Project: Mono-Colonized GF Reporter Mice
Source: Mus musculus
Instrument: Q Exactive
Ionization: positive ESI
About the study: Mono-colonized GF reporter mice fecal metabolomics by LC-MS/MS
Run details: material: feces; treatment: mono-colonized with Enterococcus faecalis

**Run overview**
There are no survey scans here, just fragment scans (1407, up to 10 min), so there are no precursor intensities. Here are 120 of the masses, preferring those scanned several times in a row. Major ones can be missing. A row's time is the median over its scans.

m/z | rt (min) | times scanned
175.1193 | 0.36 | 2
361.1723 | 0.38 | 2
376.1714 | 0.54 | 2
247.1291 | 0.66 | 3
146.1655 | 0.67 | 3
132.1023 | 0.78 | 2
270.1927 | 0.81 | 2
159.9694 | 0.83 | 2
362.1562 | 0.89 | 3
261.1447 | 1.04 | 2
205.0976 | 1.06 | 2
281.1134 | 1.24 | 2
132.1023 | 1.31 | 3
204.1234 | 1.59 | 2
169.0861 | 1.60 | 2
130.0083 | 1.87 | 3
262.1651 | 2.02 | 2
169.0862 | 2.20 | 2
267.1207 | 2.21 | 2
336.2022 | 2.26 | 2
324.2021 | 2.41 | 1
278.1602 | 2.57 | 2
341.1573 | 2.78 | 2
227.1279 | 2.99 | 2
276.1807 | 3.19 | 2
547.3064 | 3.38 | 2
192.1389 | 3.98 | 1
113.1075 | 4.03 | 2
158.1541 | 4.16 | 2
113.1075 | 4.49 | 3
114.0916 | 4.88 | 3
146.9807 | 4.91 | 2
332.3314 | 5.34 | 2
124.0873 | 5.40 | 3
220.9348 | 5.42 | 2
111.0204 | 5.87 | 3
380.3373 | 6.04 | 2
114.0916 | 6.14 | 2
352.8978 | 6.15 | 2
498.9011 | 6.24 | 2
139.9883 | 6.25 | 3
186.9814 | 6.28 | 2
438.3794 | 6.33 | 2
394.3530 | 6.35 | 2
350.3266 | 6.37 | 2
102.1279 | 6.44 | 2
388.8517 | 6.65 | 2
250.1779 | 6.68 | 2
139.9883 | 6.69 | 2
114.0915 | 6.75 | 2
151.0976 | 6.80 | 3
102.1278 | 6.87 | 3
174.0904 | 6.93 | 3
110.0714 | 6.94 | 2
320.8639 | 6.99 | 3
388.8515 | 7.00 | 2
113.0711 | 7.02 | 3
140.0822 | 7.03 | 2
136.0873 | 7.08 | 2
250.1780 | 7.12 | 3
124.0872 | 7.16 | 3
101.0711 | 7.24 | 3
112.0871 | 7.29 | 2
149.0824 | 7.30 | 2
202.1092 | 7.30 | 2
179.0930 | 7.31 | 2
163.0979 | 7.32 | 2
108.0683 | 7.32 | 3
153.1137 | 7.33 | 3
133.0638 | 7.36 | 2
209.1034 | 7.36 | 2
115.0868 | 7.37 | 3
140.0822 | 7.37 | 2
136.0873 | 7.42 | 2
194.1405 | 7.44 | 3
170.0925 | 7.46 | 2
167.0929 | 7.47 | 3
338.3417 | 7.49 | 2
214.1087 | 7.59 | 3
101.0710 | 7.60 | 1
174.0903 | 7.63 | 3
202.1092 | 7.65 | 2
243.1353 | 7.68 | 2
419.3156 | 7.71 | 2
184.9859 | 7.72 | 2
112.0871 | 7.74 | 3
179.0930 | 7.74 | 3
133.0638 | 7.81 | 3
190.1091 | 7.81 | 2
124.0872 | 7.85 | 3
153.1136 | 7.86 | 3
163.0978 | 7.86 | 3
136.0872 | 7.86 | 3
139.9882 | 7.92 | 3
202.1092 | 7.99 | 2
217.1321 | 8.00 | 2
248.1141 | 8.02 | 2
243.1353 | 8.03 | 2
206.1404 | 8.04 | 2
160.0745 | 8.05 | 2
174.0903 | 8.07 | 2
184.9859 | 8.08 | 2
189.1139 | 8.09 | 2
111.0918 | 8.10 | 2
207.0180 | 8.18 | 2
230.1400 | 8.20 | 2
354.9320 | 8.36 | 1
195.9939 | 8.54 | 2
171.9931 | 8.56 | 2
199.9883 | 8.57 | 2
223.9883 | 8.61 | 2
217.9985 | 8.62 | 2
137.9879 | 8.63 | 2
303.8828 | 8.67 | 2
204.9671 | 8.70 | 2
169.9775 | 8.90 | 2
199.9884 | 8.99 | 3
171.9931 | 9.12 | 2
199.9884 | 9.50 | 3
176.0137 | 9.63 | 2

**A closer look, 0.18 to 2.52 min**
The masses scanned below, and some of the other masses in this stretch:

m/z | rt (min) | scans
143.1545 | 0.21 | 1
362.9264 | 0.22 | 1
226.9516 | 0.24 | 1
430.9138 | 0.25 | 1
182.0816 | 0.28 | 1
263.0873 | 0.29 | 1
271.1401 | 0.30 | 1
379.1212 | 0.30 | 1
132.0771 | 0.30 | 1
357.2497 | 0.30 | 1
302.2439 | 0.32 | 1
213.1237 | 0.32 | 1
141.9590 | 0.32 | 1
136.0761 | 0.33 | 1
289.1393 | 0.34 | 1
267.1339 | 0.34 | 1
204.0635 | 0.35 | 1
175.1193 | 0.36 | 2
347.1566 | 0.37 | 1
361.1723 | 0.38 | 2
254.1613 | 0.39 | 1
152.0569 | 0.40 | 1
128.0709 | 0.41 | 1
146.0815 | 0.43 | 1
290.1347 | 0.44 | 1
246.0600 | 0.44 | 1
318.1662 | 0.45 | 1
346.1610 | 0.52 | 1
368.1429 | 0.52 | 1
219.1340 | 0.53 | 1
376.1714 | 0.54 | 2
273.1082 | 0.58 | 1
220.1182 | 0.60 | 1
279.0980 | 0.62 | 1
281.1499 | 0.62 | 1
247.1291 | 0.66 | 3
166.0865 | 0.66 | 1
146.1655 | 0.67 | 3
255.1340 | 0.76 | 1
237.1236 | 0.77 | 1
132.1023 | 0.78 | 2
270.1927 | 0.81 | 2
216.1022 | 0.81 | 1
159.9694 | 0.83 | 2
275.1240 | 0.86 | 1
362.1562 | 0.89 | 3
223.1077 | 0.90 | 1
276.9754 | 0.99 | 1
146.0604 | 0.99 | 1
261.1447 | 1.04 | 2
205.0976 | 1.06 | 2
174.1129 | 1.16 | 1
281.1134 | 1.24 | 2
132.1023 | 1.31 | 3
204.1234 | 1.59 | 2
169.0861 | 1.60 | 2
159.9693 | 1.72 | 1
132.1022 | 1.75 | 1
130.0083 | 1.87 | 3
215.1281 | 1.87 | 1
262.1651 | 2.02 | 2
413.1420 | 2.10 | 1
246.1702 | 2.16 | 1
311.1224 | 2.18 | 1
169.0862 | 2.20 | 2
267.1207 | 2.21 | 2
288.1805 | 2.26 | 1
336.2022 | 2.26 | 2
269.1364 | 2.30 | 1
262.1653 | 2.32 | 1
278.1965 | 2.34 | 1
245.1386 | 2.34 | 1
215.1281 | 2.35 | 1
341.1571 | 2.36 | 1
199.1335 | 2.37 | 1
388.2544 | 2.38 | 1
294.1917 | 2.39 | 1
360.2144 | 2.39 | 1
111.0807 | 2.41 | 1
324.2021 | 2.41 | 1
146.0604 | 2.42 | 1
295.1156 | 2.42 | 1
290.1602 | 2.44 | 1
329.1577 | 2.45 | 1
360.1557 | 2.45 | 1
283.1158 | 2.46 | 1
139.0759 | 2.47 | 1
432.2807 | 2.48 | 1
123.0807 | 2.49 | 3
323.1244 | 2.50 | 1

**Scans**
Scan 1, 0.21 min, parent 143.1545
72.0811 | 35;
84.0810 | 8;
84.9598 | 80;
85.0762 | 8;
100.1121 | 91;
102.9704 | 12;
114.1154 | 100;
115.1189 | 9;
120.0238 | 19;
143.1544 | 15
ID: Likely formula C8H18N2 ([M+H]+, ion C8H19N2+). Confidence 0.73.
Assigned peaks: 143.1544 = C8H19N2+ precursor | 100.1121 = C6H14N+ loss of C2H5N | 85.0762 = C4H9N2+ loss of C4H10 | 84.0810 = C5H10N+ loss of C3H9N | 72.0811 = C4H10N+ loss of C4H9N

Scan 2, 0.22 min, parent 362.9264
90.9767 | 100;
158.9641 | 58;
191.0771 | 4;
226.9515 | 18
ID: Likely salt cluster ion. Confidence 0.80.

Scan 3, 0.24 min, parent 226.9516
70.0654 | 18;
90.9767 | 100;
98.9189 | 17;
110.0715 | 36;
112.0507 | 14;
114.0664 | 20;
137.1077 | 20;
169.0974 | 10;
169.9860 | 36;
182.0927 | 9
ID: Likely salt cluster ion. A better scan would help confirm this. Confidence 0.95.

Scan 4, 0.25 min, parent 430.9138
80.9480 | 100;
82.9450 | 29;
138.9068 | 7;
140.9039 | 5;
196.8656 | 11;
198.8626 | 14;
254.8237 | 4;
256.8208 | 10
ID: Likely salt cluster ion. Confidence 0.80.

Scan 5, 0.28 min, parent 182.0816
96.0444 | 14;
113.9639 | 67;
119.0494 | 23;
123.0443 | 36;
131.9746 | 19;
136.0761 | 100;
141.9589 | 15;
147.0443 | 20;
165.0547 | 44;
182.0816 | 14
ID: [M+H]+ of C9H11NO3; best candidate, uncertain: Tyrosine, NC(Cc1ccc(O)cc1)C(=O)O. Confidence 0.67.
Ranked candidates for C9H11NO3 [M+H]+: 0.67 Tyrosine, NC(Cc1ccc(O)cc1)C(=O)O | 0.33 none of these
Assigned peaks: 182.0816 = C9H12NO3+ precursor | 165.0547 = C9H9O3+ loss of NH3 | 147.0443 = C9H7O2+ loss of H2O + NH3 | 136.0761 = C8H10NO+ loss of CH2O2 | 123.0443 = C7H7O2+ loss of C2H5NO | 119.0494 = C8H7O+ loss of CH5NO2 | 96.0444 = C5H6NO+ loss of C4H6O2

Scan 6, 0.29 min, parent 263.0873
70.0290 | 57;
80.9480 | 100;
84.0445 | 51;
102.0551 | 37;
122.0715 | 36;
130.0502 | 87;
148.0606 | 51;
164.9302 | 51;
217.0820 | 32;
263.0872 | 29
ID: Composition C9H15N2O7+; not identified further. Confidence 1.00.
Assigned peaks: 263.0872 = C9H15N2O7+ precursor | 217.0820 = C8H13N2O5+ loss of CH2O2 | 148.0606 = C5H10NO4+ | 130.0502 = C5H8NO3+ | 102.0551 = C4H8NO2+ | 84.0445 = C4H6NO+ | 70.0290 = C3H4NO+

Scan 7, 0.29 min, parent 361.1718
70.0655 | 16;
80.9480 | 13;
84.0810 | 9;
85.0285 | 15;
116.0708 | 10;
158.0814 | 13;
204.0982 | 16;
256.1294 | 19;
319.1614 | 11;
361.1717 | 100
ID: Likely formula C14H24N4O7 ([M+H]+, ion C14H25N4O7+). Confidence 0.71.
Ranked candidates for C14H24N4O7 [M+H]+: 0.16 CC(=O)NC(CCCN=C1NC(=O)C(CC(O)C(O)CO)N1)C(=O)O (in silico) | 0.84 none of these
Assigned peaks: 361.1717 = C14H25N4O7+ precursor | 319.1614 = C12H23N4O6+ loss of C2H2O | 256.1294 = C11H18N3O4+ | 204.0982 = C7H14N3O4+ | 158.0814 = C7H12NO3+ | 116.0708 = C5H10NO2+ | 85.0285 = C4H5O2+ | 84.0810 = C5H10N+ | 70.0655 = C4H8N+

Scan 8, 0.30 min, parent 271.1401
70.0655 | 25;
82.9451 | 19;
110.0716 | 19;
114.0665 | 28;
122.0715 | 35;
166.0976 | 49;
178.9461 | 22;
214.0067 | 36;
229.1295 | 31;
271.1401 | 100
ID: [M+H]+ of C11H18N4O4; best candidate, uncertain: CC(=O)NC(CCCNc1nc(O)c(C)[nH]1)C(=O)O. Confidence 0.56. Class: Carboxylic acids and derivatives.
Ranked candidates for C11H18N4O4 [M+H]+: 0.56 CC(=O)NC(CCCNc1nc(O)c(C)[nH]1)C(=O)O | 0.44 none of these
Assigned peaks: 271.1401 = C11H19N4O4+ precursor | 229.1295 = C9H17N4O3+ loss of C2H2O | 166.0976 = C8H12N3O+ | 122.0715 = C6H8N3+ | 114.0665 = C4H8N3O+ | 110.0716 = C5H8N3+ | 70.0655 = C4H8N+

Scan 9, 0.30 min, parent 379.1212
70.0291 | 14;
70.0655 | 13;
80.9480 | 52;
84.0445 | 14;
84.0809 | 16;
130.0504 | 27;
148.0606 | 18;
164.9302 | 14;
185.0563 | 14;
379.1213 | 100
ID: By mass alone: 130.0504 C5H8NO3+, 84.0809 C5H10N+, 84.0445 C4H6NO+, 70.0655 C4H8N+, 70.0291 C3H4NO+. Commonly read as 84.0809 (lysine or pipecolate immonium), 84.0445 (glutamate or glutamine fragment), 70.0655 (proline immonium), though other structures fit.

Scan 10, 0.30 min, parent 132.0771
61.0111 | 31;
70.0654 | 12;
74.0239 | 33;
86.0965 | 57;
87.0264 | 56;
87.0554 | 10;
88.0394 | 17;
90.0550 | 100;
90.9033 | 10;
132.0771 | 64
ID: [M+H]+ of C4H9N3O2; best candidate, uncertain: Creatine, CN(CC(=O)O)C(=N)N.

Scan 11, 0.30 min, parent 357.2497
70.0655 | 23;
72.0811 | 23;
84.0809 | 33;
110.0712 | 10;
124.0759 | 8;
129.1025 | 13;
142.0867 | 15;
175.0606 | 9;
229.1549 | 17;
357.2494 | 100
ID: Tentative composition C17H33N4O4+. A better scan would help confirm this. Confidence 0.75.
Ranked candidates for C17H32N4O4 [M+H]+: 0.03 Leu-Lys-Pro, CC(C)CC(N)C(=O)NC(CCCCN)C(=O)N1CCCC1C(=O)O | 0.03 Pro-Lys-Ile, CCC(C)C(NC(=O)C(CCCCN)NC(=O)C1CCCN1)C(=O)O | 0.03 Lys-Pro-Ile, CCC(C)C(NC(=O)C1CCCN1C(=O)C(N)CCCCN)C(=O)O | 0.03 Lys-Ile-Pro, CCC(C)C(NC(=O)C(N)CCCCN)C(=O)N1CCCC1C(=O)O | 0.88 none of these
Assigned peaks: 357.2494 = C17H33N4O4+ precursor | 229.1549 = C11H21N2O3+ | 142.0867 = C7H12NO2+ | 129.1025 = C6H13N2O+ | 124.0759 = C7H10NO+ | 110.0712 = C5H8N3+ | 84.0809 = C5H10N+ | 72.0811 = C4H10N+ | 70.0655 = C4H8N+

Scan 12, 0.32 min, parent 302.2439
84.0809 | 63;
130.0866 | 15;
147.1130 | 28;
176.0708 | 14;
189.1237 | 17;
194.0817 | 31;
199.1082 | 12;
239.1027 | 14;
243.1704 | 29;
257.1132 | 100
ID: Tentative composition C15H32N3O3+. Much of the strong signal is not assigned to this ion.

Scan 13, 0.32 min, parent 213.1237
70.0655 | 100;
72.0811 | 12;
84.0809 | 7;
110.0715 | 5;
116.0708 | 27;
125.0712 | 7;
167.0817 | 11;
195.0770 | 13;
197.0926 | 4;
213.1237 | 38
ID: Tentatively Pro-Pro, O=C(O)C1CCCN1C(=O)C1CCCN1 or a related isomer (C10H16N2O3, [M+H]+). Confidence 0.67.
Assigned peaks: 213.1237 = C10H17N2O3+ precursor | 197.0926 = C9H13N2O3+ loss of CH4 | 167.0817 = C8H11N2O2+ loss of C2H6O | 125.0712 = C6H9N2O+ loss of C4H8O2 | 116.0708 = C5H10NO2+ loss of C5H7NO | 84.0809 = C5H10N+ | 72.0811 = C4H10N+ | 70.0655 = C4H8N+

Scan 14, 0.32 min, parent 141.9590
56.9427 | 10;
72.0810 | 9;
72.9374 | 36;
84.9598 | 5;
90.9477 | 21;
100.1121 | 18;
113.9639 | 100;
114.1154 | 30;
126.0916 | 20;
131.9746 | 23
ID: Likely inorganic or metal-containing ion. Confidence 0.80.

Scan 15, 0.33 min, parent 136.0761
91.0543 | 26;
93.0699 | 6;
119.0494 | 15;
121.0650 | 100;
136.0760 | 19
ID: Composition C8H10NO+; not identified further. May be an in-source fragment.

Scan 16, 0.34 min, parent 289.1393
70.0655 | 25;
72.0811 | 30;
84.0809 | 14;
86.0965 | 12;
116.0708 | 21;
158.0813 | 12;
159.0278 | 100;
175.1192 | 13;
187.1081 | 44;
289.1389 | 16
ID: Likely formula C12H20N2O6 ([M+H]+, ion C12H21N2O6+). A better scan would help confirm this. Confidence 0.80.
Ranked candidates for C12H20N2O6 [M+H]+: 0.07 4-[6-(2,3,4-trihydroxybutyl)pyrazin-2-yl]butane-1,2,3-triol, OCC(O)C(O)Cc1cncc(CC(O)C(O)CO)n1 | 0.06 4-[5-(2,3,4-trihydroxybutyl)pyrazin-2-yl]butane-1,2,3-triol, OCC(O)C(O)Cc1cnc(CC(O)C(O)CO)cn1 (in silico) | 0.03 1-[5-(3,4-dihydroxybutyl)pyrazin-2-yl]butane-1,2,3,4-tetrol, OCC(O)CCc1cnc(C(O)C(O)C(O)CO)cn1 | 0.84 none of these
Assigned peaks: 289.1389 = C12H21N2O6+ precursor | 187.1081 = C8H15N2O3+ | 158.0813 = C7H12NO3+ | 116.0708 = C5H10NO2+ | 86.0965 = C5H12N+ | 84.0809 = C5H10N+ | 72.0811 = C4H10N+ | 70.0655 = C4H8N+

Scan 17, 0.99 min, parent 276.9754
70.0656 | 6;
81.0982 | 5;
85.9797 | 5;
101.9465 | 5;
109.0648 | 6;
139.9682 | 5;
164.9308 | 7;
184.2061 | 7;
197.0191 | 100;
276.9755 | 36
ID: Losses from the precursor: SO3 to 197.0191. By mass alone: 70.0656 C4H8N+.

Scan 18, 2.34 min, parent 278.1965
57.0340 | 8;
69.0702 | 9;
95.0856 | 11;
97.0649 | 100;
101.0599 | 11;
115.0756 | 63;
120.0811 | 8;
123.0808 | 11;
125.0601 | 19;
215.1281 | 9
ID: Likely formula C13H24O5 ([M+NH4]+, ion C13H28NO5+). Confidence 0.81.
Assigned peaks: 215.1281 = C11H19O4+ | 125.0601 = C7H9O2+ | 123.0808 = C8H11O+ | 115.0756 = C6H11O2+ | 101.0599 = C5H9O2+ | 97.0649 = C6H9O+ | 95.0856 = C7H11+ | 69.0702 = C5H9+ | 57.0340 = C3H5O+

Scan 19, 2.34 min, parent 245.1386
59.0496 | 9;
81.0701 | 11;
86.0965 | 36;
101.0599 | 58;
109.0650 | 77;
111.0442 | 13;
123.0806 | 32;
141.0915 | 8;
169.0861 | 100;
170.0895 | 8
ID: By mass alone: 141.0915 C8H13O2+, 123.0806 C8H11O+, 111.0442 C6H7O2+, 109.0650 C7H9O+, 101.0599 C5H9O2+, 86.0965 C5H12N+, 81.0701 C6H9+, 59.0496 C3H7O+. Commonly read as 86.0965 (leucine or isoleucine immonium), though other structures fit.

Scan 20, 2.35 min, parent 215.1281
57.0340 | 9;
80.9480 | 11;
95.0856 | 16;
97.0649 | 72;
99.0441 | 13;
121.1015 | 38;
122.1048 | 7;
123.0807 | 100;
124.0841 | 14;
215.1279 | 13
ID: Likely formula C11H18O4 ([M+H]+, ion C11H19O4+). Confidence 0.88.
Assigned peaks: 215.1279 = C11H19O4+ precursor | 123.0807 = C8H11O+ loss of C3H8O3 | 121.1015 = C9H13+ loss of C2H6O4 | 99.0441 = C5H7O2+ | 97.0649 = C6H9O+ | 95.0856 = C7H11+ | 57.0340 = C3H5O+

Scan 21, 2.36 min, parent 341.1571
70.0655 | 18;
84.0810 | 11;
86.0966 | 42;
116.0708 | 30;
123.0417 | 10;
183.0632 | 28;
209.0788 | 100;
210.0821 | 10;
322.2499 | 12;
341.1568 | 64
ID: By mass alone: 116.0708 C5H10NO2+, 86.0966 C5H12N+, 84.0810 C5H10N+, 70.0655 C4H8N+. Commonly read as 86.0966 (leucine or isoleucine immonium), 70.0655 (proline immonium), though other structures fit.

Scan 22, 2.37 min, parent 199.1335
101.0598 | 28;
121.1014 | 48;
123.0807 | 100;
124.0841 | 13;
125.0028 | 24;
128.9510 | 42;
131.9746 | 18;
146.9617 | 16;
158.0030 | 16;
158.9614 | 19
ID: Likely formula C11H18O3 ([M+H]+, ion C11H19O3+). Much of the strong signal is not assigned to this ion.

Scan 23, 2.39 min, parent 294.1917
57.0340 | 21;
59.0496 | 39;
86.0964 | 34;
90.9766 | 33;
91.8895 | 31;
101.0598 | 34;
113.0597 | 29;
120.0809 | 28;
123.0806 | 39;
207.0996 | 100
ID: Tentative composition C13H28NO6+. A better scan would help confirm this. Much of the strong signal is not assigned to this ion.

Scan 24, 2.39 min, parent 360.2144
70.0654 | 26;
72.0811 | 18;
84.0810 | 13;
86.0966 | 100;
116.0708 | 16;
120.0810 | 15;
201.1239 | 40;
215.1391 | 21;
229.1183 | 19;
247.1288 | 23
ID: Likely formula C16H29N3O6 ([M+H]+, ion C16H30N3O6+). Confidence 0.97.
Ranked candidates for C16H29N3O6 [M+H]+: 0.11 Ile-Asp-Ile, CCC(C)C(N)C(=O)NC(CC(=O)O)C(=O)NC(C(=O)O)C(C)CC | 0.08 Leu-Asp-Leu, CC(C)CC(N)C(=O)NC(CC(=O)O)C(=O)NC(CC(C)C)C(=O)O | 0.07 Leu-Asp-Ile, CCC(C)C(NC(=O)C(CC(=O)O)NC(=O)C(N)CC(C)C)C(=O)O | 0.06 Ile-Asp-Leu, CCC(C)C(N)C(=O)NC(CC(=O)O)C(=O)NC(CC(C)C)C(=O)O | 0.68 none of these
Assigned peaks: 247.1288 = C10H19N2O5+ | 229.1183 = C10H17N2O4+ | 215.1391 = C10H19N2O3+ | 201.1239 = C9H17N2O3+ | 120.0810 = C8H10N+ | 116.0708 = C5H10NO2+ | 86.0966 = C5H12N+ | 84.0810 = C5H10N+ | 72.0811 = C4H10N+ | 70.0654 = C4H8N+

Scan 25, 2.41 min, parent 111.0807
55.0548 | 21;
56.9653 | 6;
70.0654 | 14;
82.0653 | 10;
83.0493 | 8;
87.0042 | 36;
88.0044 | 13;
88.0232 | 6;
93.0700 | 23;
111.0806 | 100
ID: Losses from the precursor: H2O to 93.0700, C2H4 to 83.0493. By mass alone: 93.0700 C7H9+, 83.0493 C5H7O+, 82.0653 C5H8N+, 70.0654 C4H8N+, 55.0548 C4H7+. Commonly read as 70.0654 (proline immonium), though other structures fit.

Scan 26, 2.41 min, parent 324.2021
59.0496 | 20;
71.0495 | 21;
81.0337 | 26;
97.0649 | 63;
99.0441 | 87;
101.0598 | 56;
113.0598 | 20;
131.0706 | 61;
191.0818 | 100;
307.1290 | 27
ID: Likely formula C14H26O7 ([M+NH4]+, ion C14H30NO7+). Confidence 0.80.
Assigned peaks: 131.0706 = C6H11O3+ | 113.0598 = C6H9O2+ | 101.0598 = C5H9O2+ | 99.0441 = C5H7O2+ | 97.0649 = C6H9O+ | 81.0337 = C5H5O+ | 71.0495 = C4H7O+ | 59.0496 = C3H7O+

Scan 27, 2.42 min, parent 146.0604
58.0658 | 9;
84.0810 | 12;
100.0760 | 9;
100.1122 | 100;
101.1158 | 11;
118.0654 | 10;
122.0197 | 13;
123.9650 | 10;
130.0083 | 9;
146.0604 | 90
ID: Composition C9H8NO+; not identified further. A better scan would help confirm this. Much of the strong signal is not assigned to this ion.

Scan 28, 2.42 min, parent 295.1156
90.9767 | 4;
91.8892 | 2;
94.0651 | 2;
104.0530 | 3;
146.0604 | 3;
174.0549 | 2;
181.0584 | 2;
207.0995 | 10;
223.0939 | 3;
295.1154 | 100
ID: By mass alone: 94.0651 C6H8N+.

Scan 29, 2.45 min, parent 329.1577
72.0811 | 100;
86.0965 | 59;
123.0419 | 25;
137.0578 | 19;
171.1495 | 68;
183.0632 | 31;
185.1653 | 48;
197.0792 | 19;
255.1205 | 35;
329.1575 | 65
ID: Comes out with scan 26, and the two masses fit one molecule, C14H26O7, as [M+NH4]+ there and [M+Na]+ here. Without that clue: Formula candidates: C12H21N6O5+, score 0.12. By mass alone: 171.1495 C9H19N2O+, 86.0965 C5H12N+, 72.0811 C4H10N+. Commonly read as 86.0965 (leucine or isoleucine immonium), though other structures fit.

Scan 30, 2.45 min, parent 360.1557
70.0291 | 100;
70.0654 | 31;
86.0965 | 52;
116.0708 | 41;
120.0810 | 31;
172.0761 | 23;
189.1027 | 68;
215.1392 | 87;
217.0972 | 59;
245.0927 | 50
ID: Tentative composition C18H22N3O5+. Another ion of the same compound would help confirm this. Confidence 0.82.
Assigned peaks: 245.0927 = C13H13N2O3+ | 217.0972 = C12H13N2O2+ | 189.1027 = C11H13N2O+ | 172.0761 = C11H10NO+ | 120.0810 = C8H10N+ | 116.0708 = C5H10NO2+ | 86.0965 = C5H12N+ | 70.0654 = C4H8N+ | 70.0291 = C3H4NO+

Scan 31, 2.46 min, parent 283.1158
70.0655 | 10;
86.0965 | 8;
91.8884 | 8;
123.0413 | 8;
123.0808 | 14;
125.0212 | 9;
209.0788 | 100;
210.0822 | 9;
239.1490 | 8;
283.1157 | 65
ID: By mass alone: 123.0808 C8H11O+, 86.0965 C5H12N+, 70.0655 C4H8N+.

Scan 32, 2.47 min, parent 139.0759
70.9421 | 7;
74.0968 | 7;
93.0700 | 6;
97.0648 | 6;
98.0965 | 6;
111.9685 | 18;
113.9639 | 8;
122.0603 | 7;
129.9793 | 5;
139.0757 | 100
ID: Losses from the precursor: C2H2O to 97.0648, CH2O2 to 93.0700. By mass alone: 97.0648 C6H9O+, 93.0700 C7H9+, 74.0968 C4H12N+.

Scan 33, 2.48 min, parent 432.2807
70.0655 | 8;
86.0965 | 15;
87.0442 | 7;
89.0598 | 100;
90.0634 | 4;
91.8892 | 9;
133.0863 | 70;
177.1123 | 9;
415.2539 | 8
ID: [M+NH4]+ of C18H38O10, probably Nonaethylene glycol, OCCOCCOCCOCCOCCOCCOCCOCCOCCO. Confidence 0.84. Class: Organooxygen compounds.
Ranked candidates for C18H38O10 [M+NH4]+: 0.84 Nonaethylene glycol, OCCOCCOCCOCCOCCOCCOCCOCCOCCO | 0.16 none of these
Assigned peaks: 415.2539 = C18H39O10+ loss of NH3 | 177.1123 = C8H17O4+ (*CCOCCOCCOCCO) | 133.0863 = C6H13O3+ (*CCOCCOCCO) | 89.0598 = C4H9O2+ (*CCOCCO) | 87.0442 = C4H7O2+

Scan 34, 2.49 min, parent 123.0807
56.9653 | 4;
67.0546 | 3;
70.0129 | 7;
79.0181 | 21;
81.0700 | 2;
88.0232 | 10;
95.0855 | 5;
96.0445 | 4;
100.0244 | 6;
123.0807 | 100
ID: Likely formula C8H10O ([M+H]+, ion C8H11O+).

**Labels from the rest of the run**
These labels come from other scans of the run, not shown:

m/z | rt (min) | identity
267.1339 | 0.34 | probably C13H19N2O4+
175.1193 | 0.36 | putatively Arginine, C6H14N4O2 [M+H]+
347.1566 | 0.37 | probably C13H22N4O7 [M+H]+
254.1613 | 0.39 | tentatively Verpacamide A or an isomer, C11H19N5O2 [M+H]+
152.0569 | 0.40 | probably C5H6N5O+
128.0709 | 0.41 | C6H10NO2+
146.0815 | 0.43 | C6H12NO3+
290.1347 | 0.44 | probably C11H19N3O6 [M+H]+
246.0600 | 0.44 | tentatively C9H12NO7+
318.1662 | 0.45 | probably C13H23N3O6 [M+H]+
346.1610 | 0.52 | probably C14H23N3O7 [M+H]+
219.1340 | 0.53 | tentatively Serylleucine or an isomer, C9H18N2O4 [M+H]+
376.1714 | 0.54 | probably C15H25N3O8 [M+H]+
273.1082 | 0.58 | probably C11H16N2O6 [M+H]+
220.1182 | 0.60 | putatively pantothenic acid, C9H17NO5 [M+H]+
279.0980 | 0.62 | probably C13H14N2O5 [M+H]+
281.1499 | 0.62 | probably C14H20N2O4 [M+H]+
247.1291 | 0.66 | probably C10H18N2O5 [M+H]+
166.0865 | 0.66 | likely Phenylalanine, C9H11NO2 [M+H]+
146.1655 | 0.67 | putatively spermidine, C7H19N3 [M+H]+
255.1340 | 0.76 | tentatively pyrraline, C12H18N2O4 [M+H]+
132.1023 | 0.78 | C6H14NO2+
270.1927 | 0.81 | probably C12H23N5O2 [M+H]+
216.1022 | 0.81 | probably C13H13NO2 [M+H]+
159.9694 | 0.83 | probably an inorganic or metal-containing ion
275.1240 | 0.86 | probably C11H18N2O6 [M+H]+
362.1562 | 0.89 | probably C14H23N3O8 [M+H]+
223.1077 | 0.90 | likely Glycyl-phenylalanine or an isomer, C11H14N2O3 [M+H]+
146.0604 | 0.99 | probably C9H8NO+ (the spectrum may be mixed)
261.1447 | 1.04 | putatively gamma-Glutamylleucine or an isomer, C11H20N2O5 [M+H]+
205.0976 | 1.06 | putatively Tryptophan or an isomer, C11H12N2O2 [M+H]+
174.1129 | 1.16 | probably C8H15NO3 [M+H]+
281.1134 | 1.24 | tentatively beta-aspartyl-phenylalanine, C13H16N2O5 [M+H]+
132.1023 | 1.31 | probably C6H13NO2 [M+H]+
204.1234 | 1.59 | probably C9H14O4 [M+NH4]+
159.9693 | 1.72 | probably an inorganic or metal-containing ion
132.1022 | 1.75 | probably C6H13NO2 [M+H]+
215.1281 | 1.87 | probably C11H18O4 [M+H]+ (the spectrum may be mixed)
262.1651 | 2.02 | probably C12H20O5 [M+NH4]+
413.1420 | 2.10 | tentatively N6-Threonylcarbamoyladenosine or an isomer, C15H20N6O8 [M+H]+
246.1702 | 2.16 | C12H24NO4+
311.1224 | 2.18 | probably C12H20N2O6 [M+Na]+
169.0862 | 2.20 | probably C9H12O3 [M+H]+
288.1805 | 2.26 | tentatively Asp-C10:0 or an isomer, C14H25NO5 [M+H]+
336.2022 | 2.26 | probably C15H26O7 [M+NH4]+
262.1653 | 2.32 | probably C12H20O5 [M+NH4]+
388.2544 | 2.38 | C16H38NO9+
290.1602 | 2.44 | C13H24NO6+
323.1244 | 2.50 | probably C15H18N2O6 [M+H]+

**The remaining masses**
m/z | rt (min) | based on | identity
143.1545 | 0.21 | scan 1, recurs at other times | probably C8H18N2 [M+H]+ (perhaps background, or a peak's tail)
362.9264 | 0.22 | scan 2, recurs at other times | probably a salt cluster ion (perhaps background, or a peak's tail)
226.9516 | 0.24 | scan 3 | probably a salt cluster ion
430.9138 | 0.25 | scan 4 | probably a salt cluster ion
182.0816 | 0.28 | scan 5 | tentatively Tyrosine, C9H11NO3 [M+H]+
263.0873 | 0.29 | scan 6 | C9H15N2O7+
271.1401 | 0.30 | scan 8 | tentatively CC(=O)NC(CCCNc1nc(O)c(C)[nH]1)C(=O)O, C11H18N4O4 [M+H]+
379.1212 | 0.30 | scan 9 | unknown
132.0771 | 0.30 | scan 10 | tentatively Creatine, C4H9N3O2 [M+H]+
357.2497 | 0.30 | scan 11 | tentatively C17H33N4O4+
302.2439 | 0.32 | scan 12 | tentatively C15H32N3O3+ (the spectrum may be mixed)
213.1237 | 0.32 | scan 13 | tentatively Pro-Pro or an isomer, C10H16N2O3 [M+H]+
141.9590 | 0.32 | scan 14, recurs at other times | probably an inorganic or metal-containing ion (perhaps background, or a peak's tail)
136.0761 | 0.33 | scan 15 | probably C8H10NO+
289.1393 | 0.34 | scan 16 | probably C12H20N2O6 [M+H]+
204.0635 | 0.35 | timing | probably [M+Na]+ of the molecule that gives 182.0816 (tentatively Tyrosine)
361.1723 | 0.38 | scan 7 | probably C14H24N4O7 [M+H]+
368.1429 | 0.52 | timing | probably [M+Na]+ of the molecule that gives 346.1610 (C14H23N3O7)
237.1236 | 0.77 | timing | probably [M+H-H2O]+ of the molecule that gives 255.1340 (tentatively pyrraline)
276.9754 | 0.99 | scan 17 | unknown
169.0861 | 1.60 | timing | probably [M+H-H2O]+ of the molecule that gives 204.1234 (C9H14O4)
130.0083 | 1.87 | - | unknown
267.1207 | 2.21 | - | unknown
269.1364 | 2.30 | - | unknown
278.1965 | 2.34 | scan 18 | probably C13H24O5 [M+NH4]+
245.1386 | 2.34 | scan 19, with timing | probably [M+H]+ of the molecule that gives 262.1653 (C12H20O5)
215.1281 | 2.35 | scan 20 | probably C11H18O4 [M+H]+
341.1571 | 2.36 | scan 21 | unknown
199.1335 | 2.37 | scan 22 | probably C11H18O3 [M+H]+ (the spectrum may be mixed)
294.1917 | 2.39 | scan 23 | tentatively C13H28NO6+ (the spectrum may be mixed)
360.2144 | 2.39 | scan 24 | probably C16H29N3O6 [M+H]+
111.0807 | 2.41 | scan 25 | unknown
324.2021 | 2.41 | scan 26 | probably C14H26O7 [M+NH4]+
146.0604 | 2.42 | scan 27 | probably C9H8NO+ (the spectrum may be mixed)
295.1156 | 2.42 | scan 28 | unknown
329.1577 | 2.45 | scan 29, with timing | probably [M+Na]+ of the molecule that gives 324.2021 (C14H26O7)
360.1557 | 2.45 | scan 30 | tentatively C18H22N3O5+
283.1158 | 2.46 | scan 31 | unknown
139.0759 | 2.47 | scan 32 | unknown
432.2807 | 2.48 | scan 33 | likely Nonaethylene glycol, C18H38O10 [M+NH4]+, usually a lab contaminant
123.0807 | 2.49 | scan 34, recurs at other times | probably C8H10O [M+H]+ (perhaps background, or a peak's tail)

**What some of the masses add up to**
- At 0.28 min, 2 masses probably come from one molecule, tentatively Tyrosine (C9H11NO3): 182.0816 [M+H]+ and 204.0635 [M+Na]+.
- At 0.52 min, 2 masses probably come from one molecule, C14H23N3O7: 346.1610 [M+H]+ and 368.1429 [M+Na]+.
- At 0.76 min, 2 masses probably come from one molecule, tentatively pyrraline (C12H18N2O4): 255.1340 [M+H]+ and 237.1236 [M+H-H2O]+.
- At 1.59 min, 2 masses probably come from one molecule, C9H14O4: 204.1234 [M+NH4]+ and 169.0861 [M+H-H2O]+.
- At 2.32 min, 2 masses probably come from one molecule, C12H20O5: 262.1653 [M+NH4]+ and 245.1386 [M+H]+.
- At 2.41 min, 2 masses probably come from one molecule, C14H26O7: 324.2021 [M+NH4]+ and 329.1577 [M+Na]+.